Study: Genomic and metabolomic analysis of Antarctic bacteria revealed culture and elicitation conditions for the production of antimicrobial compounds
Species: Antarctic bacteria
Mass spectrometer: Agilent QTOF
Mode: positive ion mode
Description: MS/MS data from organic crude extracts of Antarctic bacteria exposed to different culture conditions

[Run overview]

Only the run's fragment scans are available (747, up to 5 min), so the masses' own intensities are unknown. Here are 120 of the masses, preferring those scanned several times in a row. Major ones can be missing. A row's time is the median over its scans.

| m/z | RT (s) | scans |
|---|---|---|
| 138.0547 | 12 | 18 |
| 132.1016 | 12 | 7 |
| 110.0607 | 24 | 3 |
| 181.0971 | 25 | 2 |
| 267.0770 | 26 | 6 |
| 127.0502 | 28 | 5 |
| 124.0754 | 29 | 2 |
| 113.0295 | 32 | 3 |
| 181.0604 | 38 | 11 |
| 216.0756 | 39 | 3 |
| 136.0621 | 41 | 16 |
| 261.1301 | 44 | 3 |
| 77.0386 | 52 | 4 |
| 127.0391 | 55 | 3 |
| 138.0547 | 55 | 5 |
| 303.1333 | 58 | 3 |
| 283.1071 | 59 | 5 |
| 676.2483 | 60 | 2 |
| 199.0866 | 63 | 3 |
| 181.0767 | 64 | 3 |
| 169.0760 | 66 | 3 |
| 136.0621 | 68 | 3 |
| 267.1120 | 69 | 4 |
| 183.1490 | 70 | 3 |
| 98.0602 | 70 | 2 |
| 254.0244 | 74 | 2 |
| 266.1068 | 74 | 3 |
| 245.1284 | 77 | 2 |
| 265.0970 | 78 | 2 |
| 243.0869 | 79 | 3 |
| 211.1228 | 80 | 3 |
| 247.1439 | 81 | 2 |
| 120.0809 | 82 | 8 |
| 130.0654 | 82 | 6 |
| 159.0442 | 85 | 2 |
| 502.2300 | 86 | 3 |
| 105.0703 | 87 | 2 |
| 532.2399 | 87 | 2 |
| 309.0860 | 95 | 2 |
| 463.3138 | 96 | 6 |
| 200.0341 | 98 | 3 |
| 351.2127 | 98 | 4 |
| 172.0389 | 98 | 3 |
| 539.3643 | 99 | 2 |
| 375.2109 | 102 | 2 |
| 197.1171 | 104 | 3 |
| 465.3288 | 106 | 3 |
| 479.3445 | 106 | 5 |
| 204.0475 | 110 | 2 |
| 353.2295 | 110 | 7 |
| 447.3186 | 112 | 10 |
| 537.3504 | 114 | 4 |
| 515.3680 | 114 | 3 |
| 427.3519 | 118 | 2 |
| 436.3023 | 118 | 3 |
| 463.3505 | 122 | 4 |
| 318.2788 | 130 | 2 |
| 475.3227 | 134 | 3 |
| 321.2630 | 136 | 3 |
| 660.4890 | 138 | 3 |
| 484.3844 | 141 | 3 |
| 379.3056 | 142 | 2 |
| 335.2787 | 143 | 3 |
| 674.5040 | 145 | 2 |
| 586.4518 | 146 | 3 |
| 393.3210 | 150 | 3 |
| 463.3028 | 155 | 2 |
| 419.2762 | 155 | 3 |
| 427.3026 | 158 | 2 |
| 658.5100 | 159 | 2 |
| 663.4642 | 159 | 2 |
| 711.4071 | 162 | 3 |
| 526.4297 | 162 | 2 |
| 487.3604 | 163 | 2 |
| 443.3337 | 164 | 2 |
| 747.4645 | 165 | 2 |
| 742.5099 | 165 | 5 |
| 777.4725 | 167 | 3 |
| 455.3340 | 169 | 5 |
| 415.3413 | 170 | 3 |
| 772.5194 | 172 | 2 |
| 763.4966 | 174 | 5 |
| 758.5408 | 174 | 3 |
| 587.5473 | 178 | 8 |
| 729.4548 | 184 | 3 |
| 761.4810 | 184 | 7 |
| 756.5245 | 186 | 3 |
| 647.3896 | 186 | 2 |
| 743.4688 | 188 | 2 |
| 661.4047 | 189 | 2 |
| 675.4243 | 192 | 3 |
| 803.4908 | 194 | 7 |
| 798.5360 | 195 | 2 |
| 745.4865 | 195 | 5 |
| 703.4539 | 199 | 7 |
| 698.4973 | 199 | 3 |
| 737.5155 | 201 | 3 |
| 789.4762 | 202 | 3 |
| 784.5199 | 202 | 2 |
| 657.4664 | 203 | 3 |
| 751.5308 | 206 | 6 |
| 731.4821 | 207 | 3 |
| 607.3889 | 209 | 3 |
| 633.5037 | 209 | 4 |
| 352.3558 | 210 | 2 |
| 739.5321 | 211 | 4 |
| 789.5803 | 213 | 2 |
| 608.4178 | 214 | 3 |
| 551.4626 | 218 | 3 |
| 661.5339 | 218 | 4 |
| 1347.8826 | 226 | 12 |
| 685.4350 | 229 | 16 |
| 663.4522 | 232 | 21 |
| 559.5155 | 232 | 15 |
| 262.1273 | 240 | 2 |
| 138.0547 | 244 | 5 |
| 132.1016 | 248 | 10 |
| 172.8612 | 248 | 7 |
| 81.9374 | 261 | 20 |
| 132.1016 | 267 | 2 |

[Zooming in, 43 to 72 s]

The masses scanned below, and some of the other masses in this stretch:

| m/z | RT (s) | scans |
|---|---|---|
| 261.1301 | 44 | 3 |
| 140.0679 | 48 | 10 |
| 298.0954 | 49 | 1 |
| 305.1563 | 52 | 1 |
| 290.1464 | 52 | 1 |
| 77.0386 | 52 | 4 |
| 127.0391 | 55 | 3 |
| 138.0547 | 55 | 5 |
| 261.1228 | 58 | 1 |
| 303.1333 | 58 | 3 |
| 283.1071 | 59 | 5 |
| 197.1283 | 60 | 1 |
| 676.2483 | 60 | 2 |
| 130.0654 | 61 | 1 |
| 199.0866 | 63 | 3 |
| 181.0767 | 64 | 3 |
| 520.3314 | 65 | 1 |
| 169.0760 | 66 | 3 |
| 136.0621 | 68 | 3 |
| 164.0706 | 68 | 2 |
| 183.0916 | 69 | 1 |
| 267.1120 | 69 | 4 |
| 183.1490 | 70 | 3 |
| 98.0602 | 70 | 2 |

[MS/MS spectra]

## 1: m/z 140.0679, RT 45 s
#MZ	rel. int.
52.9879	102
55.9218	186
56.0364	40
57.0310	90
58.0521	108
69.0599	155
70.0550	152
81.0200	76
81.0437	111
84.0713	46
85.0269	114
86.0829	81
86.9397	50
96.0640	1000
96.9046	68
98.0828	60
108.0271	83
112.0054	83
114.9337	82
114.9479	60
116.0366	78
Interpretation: Ion formula probably C5H11NNaO2+. A better scan would help confirm this.

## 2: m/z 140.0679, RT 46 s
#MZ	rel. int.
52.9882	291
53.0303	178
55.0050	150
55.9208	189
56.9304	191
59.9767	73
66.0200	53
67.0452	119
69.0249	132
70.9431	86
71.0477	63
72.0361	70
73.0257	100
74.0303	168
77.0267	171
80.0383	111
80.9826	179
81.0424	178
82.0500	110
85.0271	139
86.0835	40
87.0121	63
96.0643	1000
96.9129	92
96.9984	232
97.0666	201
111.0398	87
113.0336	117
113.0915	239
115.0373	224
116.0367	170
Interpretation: Ion formula probably C5H11NNaO2+. A better scan would help confirm this. Some main peaks are unassigned, so the spectrum may be mixed.

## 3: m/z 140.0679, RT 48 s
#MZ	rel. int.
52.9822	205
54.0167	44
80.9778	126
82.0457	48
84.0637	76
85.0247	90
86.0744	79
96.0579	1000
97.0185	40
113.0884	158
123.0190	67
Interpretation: Ion formula probably C5H11NNaO2+. A better scan would help confirm this.

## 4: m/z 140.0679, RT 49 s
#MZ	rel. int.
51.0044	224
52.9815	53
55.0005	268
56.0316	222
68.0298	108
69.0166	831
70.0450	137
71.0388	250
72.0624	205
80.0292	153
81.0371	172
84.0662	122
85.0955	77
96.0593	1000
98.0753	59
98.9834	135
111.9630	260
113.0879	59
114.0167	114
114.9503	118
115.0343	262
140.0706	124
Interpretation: Ion formula probably C5H11NNaO2+. A better scan would help confirm this. Some main peaks are unassigned, so the spectrum may be mixed.

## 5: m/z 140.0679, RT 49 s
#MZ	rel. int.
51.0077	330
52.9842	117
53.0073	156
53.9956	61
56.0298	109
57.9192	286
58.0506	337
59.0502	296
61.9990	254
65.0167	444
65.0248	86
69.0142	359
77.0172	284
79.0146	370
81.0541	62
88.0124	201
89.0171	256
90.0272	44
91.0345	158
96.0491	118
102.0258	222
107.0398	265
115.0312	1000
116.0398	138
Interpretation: Ion formula probably C5H11NNaO2+. A better scan would help confirm this. Some main peaks are unassigned, so the spectrum may be mixed.

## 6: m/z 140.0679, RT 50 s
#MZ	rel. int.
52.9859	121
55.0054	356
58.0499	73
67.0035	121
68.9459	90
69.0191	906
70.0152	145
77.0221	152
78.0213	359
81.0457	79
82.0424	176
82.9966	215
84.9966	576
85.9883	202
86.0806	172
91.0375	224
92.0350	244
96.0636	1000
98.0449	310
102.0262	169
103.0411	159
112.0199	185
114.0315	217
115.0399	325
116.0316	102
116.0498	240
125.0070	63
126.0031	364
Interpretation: Ion formula probably C5H11NNaO2+. A better scan would help confirm this. Some main peaks are unassigned, so the spectrum may be mixed.

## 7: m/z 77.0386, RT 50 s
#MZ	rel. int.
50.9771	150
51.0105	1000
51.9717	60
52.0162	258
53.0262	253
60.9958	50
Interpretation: Ion formula probably C6H5+. Some main peaks are unassigned, so the spectrum may be mixed.

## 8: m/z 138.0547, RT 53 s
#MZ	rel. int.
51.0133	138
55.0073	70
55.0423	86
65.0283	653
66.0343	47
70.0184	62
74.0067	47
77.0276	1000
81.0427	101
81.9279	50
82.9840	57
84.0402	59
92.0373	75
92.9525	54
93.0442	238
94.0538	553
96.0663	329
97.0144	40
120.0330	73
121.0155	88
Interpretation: Ion formula probably C7H8NO2+. A better scan would help confirm this. Some main peaks are unassigned, so the spectrum may be mixed.

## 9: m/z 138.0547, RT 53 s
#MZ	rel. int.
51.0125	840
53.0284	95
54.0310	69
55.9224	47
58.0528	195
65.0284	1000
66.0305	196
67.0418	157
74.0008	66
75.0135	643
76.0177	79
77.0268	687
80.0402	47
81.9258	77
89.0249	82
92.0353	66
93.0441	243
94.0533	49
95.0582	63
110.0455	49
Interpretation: Ion formula probably C7H8NO2+. A better scan would help confirm this. Some main peaks are unassigned, so the spectrum may be mixed.

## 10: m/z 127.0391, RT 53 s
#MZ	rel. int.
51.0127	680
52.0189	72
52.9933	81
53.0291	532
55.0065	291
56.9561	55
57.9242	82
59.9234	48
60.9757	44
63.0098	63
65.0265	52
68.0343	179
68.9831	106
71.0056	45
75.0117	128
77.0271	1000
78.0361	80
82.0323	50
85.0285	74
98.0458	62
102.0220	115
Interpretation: The ion is C6H7O3+. A better scan would help confirm this. Some main peaks are unassigned, so the spectrum may be mixed.

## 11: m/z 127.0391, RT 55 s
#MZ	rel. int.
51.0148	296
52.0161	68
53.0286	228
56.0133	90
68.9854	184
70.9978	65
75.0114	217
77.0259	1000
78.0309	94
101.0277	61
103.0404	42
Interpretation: The ion is C6H7O3+. A better scan would help confirm this. Some main peaks are unassigned, so the spectrum may be mixed.

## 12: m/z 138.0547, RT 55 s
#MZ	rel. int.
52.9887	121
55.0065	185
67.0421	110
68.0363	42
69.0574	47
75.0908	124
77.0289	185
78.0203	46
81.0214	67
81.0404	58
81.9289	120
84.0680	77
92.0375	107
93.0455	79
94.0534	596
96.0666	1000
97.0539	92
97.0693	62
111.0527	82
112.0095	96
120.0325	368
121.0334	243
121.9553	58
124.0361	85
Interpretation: Ion formula probably C7H8NO2+. A better scan would help confirm this.

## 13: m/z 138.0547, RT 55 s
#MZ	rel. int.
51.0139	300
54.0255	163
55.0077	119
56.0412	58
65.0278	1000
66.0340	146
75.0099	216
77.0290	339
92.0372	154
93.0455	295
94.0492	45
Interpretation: Ion formula probably C7H8NO2+. A better scan would help confirm this. Some main peaks are unassigned, so the spectrum may be mixed.

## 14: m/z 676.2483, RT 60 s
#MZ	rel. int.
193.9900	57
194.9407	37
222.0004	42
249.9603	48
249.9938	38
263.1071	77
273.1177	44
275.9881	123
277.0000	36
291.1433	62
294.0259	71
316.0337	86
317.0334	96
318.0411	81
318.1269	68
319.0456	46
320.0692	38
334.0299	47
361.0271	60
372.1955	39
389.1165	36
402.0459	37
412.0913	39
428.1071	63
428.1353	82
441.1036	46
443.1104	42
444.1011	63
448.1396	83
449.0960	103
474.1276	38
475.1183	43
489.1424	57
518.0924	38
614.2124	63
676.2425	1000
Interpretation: Ranked ion formulas (unconfirmed): C38H39NNaO9+ 0.42. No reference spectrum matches.

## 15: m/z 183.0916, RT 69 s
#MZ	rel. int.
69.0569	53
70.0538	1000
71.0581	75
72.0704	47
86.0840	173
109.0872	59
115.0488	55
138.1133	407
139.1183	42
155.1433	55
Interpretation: [M+H]+ of C12H10N2; a weak lead is Harman, Cc1nccc2c1[nH]c1ccccc12 or something close to it. A better scan would help confirm this. Estimated probability 0.60.
Chance of each structure for C12H10N2 [M+H]+:
Harman, Cc1nccc2c1[nH]c1ccccc12, p=0.39
Marinoquinoline A, Cc1nc2ccccc2c2cc[nH]c12, p=0.07
none of these, p=0.54

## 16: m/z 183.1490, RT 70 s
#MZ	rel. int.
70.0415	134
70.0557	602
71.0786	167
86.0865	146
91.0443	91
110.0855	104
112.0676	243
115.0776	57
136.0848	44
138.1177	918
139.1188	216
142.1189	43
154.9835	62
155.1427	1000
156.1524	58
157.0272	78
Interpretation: The ion is C10H19N2O+. A better scan would help confirm this.

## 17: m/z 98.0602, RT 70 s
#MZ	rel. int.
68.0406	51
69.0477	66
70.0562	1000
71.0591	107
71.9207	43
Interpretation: The ion is C5H8NO+. A better scan would help confirm this. Some main peaks are unassigned, so the spectrum may be mixed.

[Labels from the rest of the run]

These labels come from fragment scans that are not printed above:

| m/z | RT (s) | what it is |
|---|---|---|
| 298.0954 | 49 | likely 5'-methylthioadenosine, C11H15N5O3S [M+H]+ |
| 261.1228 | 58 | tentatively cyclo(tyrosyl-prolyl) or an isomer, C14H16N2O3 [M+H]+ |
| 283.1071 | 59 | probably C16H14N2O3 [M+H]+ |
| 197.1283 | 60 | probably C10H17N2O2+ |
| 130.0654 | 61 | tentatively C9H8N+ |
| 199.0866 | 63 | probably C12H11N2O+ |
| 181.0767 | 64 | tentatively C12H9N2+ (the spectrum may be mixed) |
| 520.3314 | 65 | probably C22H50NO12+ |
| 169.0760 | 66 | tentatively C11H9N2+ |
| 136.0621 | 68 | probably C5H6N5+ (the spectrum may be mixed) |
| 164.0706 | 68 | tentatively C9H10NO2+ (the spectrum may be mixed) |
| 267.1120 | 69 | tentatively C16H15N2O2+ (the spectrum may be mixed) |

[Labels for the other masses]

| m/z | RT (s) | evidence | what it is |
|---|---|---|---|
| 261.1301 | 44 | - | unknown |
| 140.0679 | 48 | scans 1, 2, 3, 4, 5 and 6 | tentatively C5H11NNaO2+ |
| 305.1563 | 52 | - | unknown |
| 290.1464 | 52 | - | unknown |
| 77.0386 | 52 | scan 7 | tentatively C6H5+ (the spectrum may be mixed) |
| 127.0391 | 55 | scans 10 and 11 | probably C6H7O3+ (the spectrum may be mixed) |
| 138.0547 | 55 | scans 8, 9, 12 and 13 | tentatively C7H8NO2+ (the spectrum may be mixed) |
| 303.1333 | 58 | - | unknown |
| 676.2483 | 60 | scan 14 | unknown |
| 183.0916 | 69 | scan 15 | tentatively Harman or an isomer, C12H10N2 [M+H]+ |
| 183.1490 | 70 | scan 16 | probably C10H19N2O+ |
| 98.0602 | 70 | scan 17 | probably C5H8NO+ (the spectrum may be mixed) |